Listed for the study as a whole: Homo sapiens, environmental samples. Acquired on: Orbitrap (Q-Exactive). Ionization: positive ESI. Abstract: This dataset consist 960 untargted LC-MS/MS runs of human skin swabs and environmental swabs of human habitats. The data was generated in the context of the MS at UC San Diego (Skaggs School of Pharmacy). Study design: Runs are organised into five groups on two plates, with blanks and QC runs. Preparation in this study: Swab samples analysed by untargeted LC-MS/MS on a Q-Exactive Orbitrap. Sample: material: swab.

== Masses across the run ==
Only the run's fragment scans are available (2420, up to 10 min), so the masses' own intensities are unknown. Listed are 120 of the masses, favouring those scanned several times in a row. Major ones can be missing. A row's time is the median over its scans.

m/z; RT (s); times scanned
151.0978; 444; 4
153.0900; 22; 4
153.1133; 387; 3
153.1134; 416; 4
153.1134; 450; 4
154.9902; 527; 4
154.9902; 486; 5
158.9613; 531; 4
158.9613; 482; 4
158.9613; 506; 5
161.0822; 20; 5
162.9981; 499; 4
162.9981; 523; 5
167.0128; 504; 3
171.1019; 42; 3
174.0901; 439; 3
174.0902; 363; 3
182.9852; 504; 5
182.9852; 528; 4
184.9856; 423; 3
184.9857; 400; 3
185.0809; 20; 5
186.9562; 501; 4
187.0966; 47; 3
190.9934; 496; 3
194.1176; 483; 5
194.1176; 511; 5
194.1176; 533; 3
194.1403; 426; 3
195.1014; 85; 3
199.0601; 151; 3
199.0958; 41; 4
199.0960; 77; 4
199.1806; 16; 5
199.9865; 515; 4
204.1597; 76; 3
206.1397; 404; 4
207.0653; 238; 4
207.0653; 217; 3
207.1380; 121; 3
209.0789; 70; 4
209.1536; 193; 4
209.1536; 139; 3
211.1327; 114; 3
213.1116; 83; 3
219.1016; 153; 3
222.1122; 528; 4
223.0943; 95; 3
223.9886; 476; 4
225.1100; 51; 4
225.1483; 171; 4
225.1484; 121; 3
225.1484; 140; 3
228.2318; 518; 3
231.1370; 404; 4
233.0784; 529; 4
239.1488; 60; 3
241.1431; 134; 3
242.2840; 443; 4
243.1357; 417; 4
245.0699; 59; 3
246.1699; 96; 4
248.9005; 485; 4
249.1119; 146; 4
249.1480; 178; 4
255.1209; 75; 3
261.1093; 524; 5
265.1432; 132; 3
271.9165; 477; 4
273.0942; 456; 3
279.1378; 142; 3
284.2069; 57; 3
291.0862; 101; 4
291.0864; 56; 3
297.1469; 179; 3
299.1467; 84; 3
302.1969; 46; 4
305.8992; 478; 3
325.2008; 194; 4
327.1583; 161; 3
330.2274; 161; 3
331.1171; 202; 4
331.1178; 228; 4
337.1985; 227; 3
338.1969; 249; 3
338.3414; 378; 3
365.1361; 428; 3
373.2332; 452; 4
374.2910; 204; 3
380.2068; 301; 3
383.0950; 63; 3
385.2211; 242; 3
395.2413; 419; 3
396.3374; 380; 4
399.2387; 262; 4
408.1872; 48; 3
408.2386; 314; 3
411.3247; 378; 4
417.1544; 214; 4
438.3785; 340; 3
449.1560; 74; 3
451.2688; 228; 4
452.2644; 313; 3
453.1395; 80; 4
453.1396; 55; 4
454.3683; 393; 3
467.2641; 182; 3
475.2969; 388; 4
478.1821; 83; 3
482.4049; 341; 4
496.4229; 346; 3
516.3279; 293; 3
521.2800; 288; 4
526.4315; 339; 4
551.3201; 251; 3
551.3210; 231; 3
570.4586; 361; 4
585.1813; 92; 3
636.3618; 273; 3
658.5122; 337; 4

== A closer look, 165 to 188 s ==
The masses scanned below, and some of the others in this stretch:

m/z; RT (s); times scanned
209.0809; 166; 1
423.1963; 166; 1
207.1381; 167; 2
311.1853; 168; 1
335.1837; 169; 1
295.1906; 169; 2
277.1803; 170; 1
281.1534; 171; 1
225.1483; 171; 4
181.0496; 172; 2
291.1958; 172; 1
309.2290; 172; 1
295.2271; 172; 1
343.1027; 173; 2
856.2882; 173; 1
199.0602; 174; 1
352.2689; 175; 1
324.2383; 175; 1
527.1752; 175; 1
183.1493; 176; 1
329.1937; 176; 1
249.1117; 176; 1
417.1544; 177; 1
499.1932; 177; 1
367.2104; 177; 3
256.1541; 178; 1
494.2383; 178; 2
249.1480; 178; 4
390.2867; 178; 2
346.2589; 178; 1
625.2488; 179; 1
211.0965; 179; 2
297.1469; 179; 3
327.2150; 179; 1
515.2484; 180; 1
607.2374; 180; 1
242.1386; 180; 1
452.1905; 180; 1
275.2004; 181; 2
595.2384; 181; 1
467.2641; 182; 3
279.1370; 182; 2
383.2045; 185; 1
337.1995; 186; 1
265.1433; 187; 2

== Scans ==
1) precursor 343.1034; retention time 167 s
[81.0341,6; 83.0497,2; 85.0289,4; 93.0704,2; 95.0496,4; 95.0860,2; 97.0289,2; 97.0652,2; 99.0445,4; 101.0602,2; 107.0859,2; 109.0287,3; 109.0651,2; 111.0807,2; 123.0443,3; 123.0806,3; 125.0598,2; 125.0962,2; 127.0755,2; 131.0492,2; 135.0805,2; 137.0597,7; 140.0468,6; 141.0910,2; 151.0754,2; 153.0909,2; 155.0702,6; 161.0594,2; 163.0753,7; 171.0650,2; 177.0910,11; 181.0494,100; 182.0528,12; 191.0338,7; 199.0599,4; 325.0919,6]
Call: Best ion formula, uncertain: C15H19O9+. A better scan would help confirm this. Confidence 0.78.
Peaks:
  81.0341 = C5H5O+
  85.0289 = C4H5O2+
  137.0597 = C8H9O2+
  155.0702 = C8H11O3+
  163.0753 = C10H11O2+
  177.0910 = C11H13O2+
  181.0494 = C9H9O4+
  191.0338 = C10H7O4+
  325.0919 = C15H17O8+ loss of H2O
Candidates, with the chance of each:
  0.31 COc1cc(C(=O)OCC2OC(O)C(O)C(O)C2O)cc(OC)c1O as [M+H-H2O]+
  0.05 COc1cc2cc(OC)c1OC1OC(COC2=O)C(O)C(O)C1O as [M+H]+
  0.03 Benzoic acid + 1O, 2MeO, O-Hex, COc1cc(C(=O)OC2OC(CO)C(O)C(O)C2O)cc(OC)c1O as [M+H-H2O]+
  0.61 none of these

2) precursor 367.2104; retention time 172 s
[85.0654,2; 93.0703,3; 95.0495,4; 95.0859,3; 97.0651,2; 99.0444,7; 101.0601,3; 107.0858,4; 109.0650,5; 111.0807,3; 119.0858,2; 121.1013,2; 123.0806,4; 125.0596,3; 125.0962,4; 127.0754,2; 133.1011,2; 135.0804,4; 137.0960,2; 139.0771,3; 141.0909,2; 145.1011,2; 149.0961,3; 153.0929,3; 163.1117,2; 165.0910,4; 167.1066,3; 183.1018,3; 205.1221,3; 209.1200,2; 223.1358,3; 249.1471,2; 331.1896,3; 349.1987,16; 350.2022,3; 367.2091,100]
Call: Best ion formula, uncertain: C18H32NaO6+. Confidence 0.77.
Peaks:
  85.0654 = C5H9O+
  93.0703 = C7H9+
  95.0495 = C6H7O+
  95.0859 = C7H11+
  97.0651 = C6H9O+
  99.0444 = C5H7O2+
  101.0601 = C5H9O2+
  107.0858 = C8H11+
  109.0650 = C7H9O+
  111.0807 = C7H11O+
  119.0858 = C9H11+
  125.0596 = C7H9O2+
  127.0754 = C7H11O2+
  137.0960 = C9H13O+
  141.0909 = C8H13O2+
  145.1011 = C11H13+
  163.1117 = C11H15O+
  165.0910 = C10H13O2+
  167.1066 = C10H15O2+
  183.1018 = C10H15O3+
  249.1471 = C13H22NaO3+
  349.1987 = C18H30NaO5+ loss of H2O
  367.2091 = precursor

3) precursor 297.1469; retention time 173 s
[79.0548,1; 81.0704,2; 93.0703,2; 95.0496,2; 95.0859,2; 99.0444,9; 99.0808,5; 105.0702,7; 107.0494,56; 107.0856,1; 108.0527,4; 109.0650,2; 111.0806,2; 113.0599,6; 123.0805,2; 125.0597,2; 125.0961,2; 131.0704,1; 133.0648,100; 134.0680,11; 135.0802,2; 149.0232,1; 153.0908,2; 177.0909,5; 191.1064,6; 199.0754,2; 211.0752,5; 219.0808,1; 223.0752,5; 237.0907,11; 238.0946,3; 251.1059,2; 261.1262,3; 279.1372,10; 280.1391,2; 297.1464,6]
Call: The ion is C19H21O3+. Confidence 1.00.
Peaks:
  99.0444 = C5H7O2+
  99.0808 = C6H11O+
  105.0702 = C8H9+
  107.0494 = C7H7O+
  113.0599 = C6H9O2+
  133.0648 = C9H9O+
  177.0909 = C11H13O2+
  191.1064 = C12H15O2+
  211.0752 = C14H11O2+ loss of C5H10O
  223.0752 = C15H11O2+ loss of C4H10O
  237.0907 = C16H13O2+ loss of C3H8O
  279.1372 = C19H19O2+ loss of H2O
  297.1464 = precursor

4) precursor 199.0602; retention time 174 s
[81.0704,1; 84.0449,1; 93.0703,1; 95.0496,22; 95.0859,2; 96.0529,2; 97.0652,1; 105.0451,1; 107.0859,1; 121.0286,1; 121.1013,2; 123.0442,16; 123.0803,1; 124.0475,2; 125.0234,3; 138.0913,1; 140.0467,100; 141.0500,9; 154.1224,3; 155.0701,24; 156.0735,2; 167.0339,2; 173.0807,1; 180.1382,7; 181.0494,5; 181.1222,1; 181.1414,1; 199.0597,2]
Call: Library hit: Syringic acid; C9H10O5; [M+H]+; COc1cc(C(=O)O)cc(OC)c1O. Class: Benzenoids / Benzene and substituted derivatives.
Peaks:
  95.0496 = C6H7O+
  97.0652 = C6H9O+
  121.0286 = C7H5O2+ loss of C2H6O3
  123.0442 = C7H7O2+ loss of C2H4O3
  125.0234 = C6H5O3+ loss of C3H6O2
  140.0467 = C7H8O3+•
  155.0701 = C8H11O3+ loss of CO2
  167.0339 = C8H7O4+ loss of CH4O
  181.0494 = C9H9O4+ loss of H2O
  199.0597 = precursor

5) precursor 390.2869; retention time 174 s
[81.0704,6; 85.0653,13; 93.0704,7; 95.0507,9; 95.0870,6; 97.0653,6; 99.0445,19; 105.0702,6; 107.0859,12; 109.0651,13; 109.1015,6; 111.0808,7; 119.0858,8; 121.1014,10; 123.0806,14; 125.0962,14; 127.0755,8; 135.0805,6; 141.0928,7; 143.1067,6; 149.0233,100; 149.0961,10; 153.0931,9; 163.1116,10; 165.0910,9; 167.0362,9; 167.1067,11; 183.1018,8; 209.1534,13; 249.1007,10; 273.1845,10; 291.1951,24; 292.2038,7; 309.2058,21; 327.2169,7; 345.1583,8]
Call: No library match. No formula scored well. By mass alone: 143.1067 C8H15O2+, 127.0755 C7H11O2+, 119.0858 C9H11+, 111.0808 C7H11O+, 109.1015 C8H13+, 109.0651 C7H9O+, 107.0859 C8H11+, 105.0702 C8H9+, 99.0445 C5H7O2+, 97.0653 C6H9O+, 93.0704 C7H9+, 85.0653 C5H9O+, 81.0704 C6H9+.

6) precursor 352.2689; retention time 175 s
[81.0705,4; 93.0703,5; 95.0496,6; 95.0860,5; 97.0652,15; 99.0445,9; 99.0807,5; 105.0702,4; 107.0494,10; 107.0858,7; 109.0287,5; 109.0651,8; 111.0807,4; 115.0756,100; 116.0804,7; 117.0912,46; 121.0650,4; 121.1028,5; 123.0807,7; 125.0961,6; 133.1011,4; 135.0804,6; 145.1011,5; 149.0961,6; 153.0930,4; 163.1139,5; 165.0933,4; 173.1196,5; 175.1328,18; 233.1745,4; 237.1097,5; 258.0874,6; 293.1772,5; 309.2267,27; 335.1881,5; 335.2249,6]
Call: Best ion formula, uncertain: C17H38NO6+. Confidence 0.58.
Peaks:
  81.0705 = C6H9+
  93.0703 = C7H9+
  95.0496 = C6H7O+
  95.0860 = C7H11+
  97.0652 = C6H9O+
  99.0445 = C5H7O2+
  99.0807 = C6H11O+
  107.0494 = C7H7O+
  107.0858 = C8H11+
  109.0287 = C6H5O2+
  109.0651 = C7H9O+
  111.0807 = C7H11O+
  115.0756 = C6H11O2+
  117.0912 = C6H13O2+
  121.0650 = C8H9O+
  145.1011 = C11H13+
  175.1328 = C9H19O3+
  233.1745 = C12H25O4+
  309.2267 = C15H33O6+ loss of C2H5N

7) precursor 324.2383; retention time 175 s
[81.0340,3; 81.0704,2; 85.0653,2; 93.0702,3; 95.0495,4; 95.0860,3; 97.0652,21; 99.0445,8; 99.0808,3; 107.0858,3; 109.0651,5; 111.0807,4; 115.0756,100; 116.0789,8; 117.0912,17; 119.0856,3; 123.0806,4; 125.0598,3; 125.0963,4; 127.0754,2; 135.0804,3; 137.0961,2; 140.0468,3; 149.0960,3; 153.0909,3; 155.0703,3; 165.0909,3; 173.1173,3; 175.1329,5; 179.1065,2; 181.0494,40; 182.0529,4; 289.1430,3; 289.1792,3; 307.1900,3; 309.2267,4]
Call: Best ion formula, uncertain: C15H34NO6+. Another ion of the same compound would help confirm this. Confidence 0.71.
Peaks:
  95.0495 = C6H7O+
  97.0652 = C6H9O+
  99.0445 = C5H7O2+
  109.0651 = C7H9O+
  115.0756 = C6H11O2+
  117.0912 = C6H13O2+
  175.1329 = C9H19O3+

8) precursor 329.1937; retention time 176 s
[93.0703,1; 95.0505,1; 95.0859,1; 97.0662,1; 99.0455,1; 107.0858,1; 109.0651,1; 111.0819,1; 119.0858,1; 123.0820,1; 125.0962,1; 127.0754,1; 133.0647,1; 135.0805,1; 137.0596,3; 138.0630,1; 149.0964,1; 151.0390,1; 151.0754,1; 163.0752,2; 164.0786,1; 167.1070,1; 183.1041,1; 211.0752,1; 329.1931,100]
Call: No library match. No formula scored well. By mass alone: 127.0754 C7H11O2+, 119.0858 C9H11+, 109.0651 C7H9O+, 107.0858 C8H11+, 95.0859 C7H11+, 93.0703 C7H9+.

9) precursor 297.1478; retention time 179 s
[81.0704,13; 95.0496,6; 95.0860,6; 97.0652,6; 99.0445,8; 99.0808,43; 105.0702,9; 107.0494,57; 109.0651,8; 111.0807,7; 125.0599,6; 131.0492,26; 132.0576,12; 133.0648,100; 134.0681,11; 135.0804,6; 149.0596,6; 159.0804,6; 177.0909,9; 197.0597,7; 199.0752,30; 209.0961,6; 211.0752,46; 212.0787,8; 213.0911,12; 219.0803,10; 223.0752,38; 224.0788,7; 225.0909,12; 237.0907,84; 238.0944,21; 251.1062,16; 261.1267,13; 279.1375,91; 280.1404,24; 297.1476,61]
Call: C19H21O3+; most likely C19H20O3 as [M+H]+. No structure assigned. Confidence 0.97.
Peaks:
  81.0704 = C6H9+
  95.0496 = C6H7O+
  95.0860 = C7H11+
  97.0652 = C6H9O+
  99.0445 = C5H7O2+
  99.0808 = C6H11O+
  105.0702 = C8H9+
  107.0494 = C7H7O+
  109.0651 = C7H9O+
  111.0807 = C7H11O+
  125.0599 = C7H9O2+
  131.0492 = C9H7O+
  132.0576 = C9H8O+•
  133.0648 = C9H9O+
  149.0596 = C9H9O2+
  159.0804 = C11H11O+
  177.0909 = C11H13O2+
  197.0597 = C13H9O2+
  199.0752 = C13H11O2+ loss of C6H10O
  209.0961 = C15H13O+ loss of C4H8O2
  211.0752 = C14H11O2+ loss of C5H10O
  213.0911 = C14H13O2+ loss of C5H8O
  219.0803 = C16H11O+
  223.0752 = C15H11O2+ loss of C4H10O
  225.0909 = C15H13O2+ loss of C4H8O
  237.0907 = C16H13O2+ loss of C3H8O
  251.1062 = C17H15O2+ loss of C2H6O
  261.1267 = C19H17O+ loss of 2 H2O
  279.1375 = C19H19O2+ loss of H2O
  297.1476 = precursor

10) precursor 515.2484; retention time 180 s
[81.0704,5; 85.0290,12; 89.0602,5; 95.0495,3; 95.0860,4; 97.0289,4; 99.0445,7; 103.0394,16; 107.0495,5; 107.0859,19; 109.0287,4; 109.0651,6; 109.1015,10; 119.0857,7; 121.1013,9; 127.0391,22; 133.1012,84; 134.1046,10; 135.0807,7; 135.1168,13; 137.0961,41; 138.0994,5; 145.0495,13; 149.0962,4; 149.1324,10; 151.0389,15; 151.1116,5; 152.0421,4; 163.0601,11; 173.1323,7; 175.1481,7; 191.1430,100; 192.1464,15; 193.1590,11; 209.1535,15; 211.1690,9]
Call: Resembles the [M+H]+ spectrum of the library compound (CC1=C(C=CC(C)OC2OC(CO)C(O)C(O)C2OC2OCC(O)(CO)C2O)C(C)(C)CC(=O)C1, m/z 503.2487); the precursor differs by +C. So [M+H]+ of C25H38O11. Treat the relationship as a lead only.
Peaks:
  81.0704 = C6H9+
  85.0290 = C4H5O2+
  95.0495 = C6H7O+
  95.0860 = C7H11+
  97.0289 = C5H5O2+
  107.0495 = C7H7O+
  107.0859 = C8H11+
  109.0287 = C6H5O2+
  109.0651 = C7H9O+
  109.1015 = C8H13+
  119.0857 = C9H11+
  135.1168 = C10H15+
  137.0961 = C9H13O+
  145.0495 = C6H9O4+
  149.1324 = C11H17+
  151.1116 = C10H15O+
  173.1323 = C13H17+
  175.1481 = C13H19+
  191.1430 = C13H19O+
  209.1535 = C13H21O2+

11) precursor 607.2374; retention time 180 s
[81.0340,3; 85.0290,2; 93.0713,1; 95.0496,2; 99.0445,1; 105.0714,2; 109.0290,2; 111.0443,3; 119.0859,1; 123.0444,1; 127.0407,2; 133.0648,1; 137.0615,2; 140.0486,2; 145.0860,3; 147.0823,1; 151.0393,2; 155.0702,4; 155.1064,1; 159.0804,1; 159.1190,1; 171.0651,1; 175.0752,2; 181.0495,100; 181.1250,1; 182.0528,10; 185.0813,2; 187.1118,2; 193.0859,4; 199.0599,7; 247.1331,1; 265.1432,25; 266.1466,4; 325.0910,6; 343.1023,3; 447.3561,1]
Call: The ion is C30H39O13+. Confidence 0.98.
Peaks:
  155.0702 = C8H11O3+
  181.0495 = C9H9O4+
  193.0859 = C11H13O3+
  199.0599 = C9H11O5+
  265.1432 = C15H21O4+
  325.0910 = C15H17O8+

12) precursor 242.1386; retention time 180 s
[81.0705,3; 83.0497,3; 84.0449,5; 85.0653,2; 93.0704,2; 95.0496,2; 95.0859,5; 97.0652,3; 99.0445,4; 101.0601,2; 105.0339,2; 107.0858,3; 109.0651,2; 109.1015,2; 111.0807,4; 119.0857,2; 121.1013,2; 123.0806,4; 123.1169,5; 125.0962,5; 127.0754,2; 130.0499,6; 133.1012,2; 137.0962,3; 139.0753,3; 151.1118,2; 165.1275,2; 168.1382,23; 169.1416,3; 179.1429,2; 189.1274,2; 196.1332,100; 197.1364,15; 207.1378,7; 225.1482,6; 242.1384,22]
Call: C12H20NO4+; most likely C12H19NO4 as [M+H]+. No structure assigned. Confidence 0.80.
Peaks:
  84.0449 = C4H6NO+
  95.0859 = C7H11+
  111.0807 = C7H11O+
  123.1169 = C9H15+
  130.0499 = C5H8NO3+
  168.1382 = C10H18NO+ loss of C2H2O3
  196.1332 = C11H18NO2+ loss of CH2O2
  242.1384 = precursor
Candidates for C12H19NO4 [M+H]+, with the chance of each:
  0.07 CCC(C)(C)C(=O)C(=O)N1CCCC1C(=O)O
  0.04 CCCCCCC(=O)N1C(=O)CCC1C(=O)O (in silico)
  0.89 none of these

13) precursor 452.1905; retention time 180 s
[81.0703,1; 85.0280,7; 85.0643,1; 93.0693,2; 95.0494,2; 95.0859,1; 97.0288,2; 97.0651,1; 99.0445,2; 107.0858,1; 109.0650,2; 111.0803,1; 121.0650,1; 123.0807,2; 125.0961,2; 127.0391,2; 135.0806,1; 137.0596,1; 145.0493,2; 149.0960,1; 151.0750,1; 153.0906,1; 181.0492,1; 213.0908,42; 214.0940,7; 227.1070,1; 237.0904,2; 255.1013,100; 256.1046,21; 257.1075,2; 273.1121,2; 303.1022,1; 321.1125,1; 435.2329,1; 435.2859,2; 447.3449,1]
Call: C22H30NO9+ fits the precursor's mass; [M+NH4]+ of C22H26O9. Structure not assigned.
Peaks:
  85.0280 = C4H5O2+
  213.0908 = C14H13O2+
  255.1013 = C16H15O3+

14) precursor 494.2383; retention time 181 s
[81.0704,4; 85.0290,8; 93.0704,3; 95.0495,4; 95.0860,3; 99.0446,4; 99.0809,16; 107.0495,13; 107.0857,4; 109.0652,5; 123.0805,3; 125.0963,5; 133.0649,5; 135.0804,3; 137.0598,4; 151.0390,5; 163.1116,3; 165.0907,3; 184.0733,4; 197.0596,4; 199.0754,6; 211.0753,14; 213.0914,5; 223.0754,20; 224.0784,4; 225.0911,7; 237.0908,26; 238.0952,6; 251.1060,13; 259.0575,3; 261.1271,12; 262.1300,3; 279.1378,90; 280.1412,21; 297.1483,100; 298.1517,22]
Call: C25H36NO9+; most likely C25H32O9 as [M+NH4]+. No structure assigned. Confidence 1.00.
Peaks:
  81.0704 = C6H9+
  85.0290 = C4H5O2+
  99.0809 = C6H11O+
  107.0495 = C7H7O+
  109.0652 = C7H9O+
  133.0649 = C9H9O+
  137.0598 = C8H9O2+
  151.0390 = C8H7O3+
  199.0754 = C13H11O2+
  211.0753 = C14H11O2+
  213.0914 = C14H13O2+
  223.0754 = C15H11O2+
  225.0911 = C15H13O2+
  237.0908 = C16H13O2+
  251.1060 = C17H15O2+
  261.1271 = C19H17O+
  297.1483 = C19H21O3+

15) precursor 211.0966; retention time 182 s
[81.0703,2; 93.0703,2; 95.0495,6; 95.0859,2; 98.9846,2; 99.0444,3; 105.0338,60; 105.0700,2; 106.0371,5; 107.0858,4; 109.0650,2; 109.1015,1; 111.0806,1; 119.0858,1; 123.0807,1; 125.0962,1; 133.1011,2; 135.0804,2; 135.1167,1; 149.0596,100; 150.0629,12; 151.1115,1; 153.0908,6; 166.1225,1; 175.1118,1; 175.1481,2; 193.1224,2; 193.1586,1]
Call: Likely 2-(2-Hydroxyethoxy)ethyl benzoate, O=C(OCCOCCO)c1ccccc1 (C11H14O4, [M+H]+). Confidence 0.74. Likely class: Benzene and substituted derivatives.
Peaks:
  95.0495 = C6H7O+
  105.0338 = C7H5O+ benzoyl
  107.0858 = C8H11+
  149.0596 = C9H9O2+ (piece *CCOC(=O)c1ccccc1)
  153.0908 = C9H13O2+ loss of C2H2O2
Candidates for C11H14O4 [M+H]+, with the chance of each:
  0.74 2-(2-Hydroxyethoxy)ethyl benzoate, O=C(OCCOCCO)c1ccccc1
  0.26 none of these

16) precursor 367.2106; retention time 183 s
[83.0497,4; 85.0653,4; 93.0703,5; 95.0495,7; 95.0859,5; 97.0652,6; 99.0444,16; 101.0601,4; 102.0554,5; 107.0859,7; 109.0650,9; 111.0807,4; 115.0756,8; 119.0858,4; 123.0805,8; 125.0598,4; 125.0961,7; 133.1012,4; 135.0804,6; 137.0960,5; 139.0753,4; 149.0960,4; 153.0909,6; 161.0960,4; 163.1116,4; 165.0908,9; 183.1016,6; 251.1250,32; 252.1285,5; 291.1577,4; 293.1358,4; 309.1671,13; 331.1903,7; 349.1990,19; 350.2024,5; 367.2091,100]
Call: Reads as magnesium adduct ion (MgC16H36O5Cl+). Confidence 0.67.

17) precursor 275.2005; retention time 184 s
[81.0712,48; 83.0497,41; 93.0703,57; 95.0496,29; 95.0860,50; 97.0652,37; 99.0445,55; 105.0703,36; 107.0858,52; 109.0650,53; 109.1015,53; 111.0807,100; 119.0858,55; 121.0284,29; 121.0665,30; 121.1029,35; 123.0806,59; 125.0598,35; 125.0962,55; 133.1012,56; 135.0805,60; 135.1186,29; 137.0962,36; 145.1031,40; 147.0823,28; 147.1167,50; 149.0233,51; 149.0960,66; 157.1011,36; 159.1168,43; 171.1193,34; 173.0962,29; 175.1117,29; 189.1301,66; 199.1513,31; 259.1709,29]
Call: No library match. No formula scored well. By mass alone: 159.1168 C12H15+, 157.1011 C12H13+, 147.1167 C11H15+, 137.0962 C9H13O+, 125.0598 C7H9O2+, 119.0858 C9H11+, 111.0807 C7H11O+, 109.1015 C8H13+, 109.0650 C7H9O+, 107.0858 C8H11+, 105.0703 C8H9+, 99.0445 C5H7O2+, 97.0652 C6H9O+, 95.0860 C7H11+, 95.0496 C6H7O+, 93.0703 C7H9+, 83.0497 C5H7O+.

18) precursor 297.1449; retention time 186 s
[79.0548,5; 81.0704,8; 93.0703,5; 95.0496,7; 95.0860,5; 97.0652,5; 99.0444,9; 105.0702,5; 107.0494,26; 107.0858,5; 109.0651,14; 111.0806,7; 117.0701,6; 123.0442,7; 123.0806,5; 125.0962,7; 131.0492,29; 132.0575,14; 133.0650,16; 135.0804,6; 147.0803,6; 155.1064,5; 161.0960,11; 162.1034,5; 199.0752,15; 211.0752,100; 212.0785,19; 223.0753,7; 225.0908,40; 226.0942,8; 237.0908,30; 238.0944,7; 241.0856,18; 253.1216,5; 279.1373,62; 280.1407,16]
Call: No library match. No formula scored well. By mass alone: 123.0442 C7H7O2+, 117.0701 C9H9+, 111.0806 C7H11O+, 109.0651 C7H9O+, 107.0494 C7H7O+, 105.0702 C8H9+, 99.0444 C5H7O2+, 95.0496 C6H7O+, 93.0703 C7H9+, 81.0704 C6H9+.

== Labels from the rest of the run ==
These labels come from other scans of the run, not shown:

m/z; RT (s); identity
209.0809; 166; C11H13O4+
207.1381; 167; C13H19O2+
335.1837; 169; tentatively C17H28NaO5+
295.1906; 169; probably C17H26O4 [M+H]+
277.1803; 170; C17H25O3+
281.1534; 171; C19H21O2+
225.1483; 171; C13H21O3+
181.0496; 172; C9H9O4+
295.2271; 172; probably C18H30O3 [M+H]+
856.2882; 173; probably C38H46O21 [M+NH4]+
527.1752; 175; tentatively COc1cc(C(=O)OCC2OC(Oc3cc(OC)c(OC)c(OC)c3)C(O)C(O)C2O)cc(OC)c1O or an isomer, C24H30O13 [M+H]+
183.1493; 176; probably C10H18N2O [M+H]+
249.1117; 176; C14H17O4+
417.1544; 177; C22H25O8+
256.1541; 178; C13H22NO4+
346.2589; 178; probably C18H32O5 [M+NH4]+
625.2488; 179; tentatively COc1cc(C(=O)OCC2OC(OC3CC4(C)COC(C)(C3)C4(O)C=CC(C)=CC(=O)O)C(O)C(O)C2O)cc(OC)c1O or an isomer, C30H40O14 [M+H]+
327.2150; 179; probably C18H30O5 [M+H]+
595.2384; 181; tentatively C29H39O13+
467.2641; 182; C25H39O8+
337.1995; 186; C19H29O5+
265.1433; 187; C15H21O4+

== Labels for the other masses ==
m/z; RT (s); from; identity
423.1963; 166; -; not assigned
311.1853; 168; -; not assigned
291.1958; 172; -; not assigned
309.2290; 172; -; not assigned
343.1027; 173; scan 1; tentatively C15H19O9+
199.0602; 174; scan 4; putatively Syringic acid, C9H10O5 [M+H]+
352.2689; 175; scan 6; tentatively C17H38NO6+
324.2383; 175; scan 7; tentatively C15H34NO6+
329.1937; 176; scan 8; not assigned
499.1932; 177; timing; probably [M+Na]+ of the molecule that gives 494.2383 (C25H32O9)
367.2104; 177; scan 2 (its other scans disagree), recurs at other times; tentatively C18H32NaO6+ (perhaps background, or a peak's tail)
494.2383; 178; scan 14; probably C25H32O9 [M+NH4]+
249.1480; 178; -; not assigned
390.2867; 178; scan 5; not assigned
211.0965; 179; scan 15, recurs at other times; likely 2-(2-Hydroxyethoxy)ethyl benzoate, C11H14O4 [M+H]+, usually a lab contaminant (perhaps background, or a peak's tail)
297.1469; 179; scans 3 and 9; probably C19H20O3 [M+H]+
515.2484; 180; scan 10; probably C25H38O11 [M+H]+
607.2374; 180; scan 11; C30H39O13+
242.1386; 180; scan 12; probably C12H19NO4 [M+H]+
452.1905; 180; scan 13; probably C22H26O9 [M+NH4]+
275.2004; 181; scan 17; not assigned
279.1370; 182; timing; probably [M+H-H2O]+ of the molecule that gives 297.1469 (C19H20O3)
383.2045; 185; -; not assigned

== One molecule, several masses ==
- At 178 s, 2 masses probably come from one molecule, C25H32O9: 494.2383 [M+NH4]+ and 499.1932 [M+Na]+.
- At 179 s, 2 masses probably come from one molecule, C19H20O3: 297.1469 [M+H]+ and 279.1370 [M+H-H2O]+.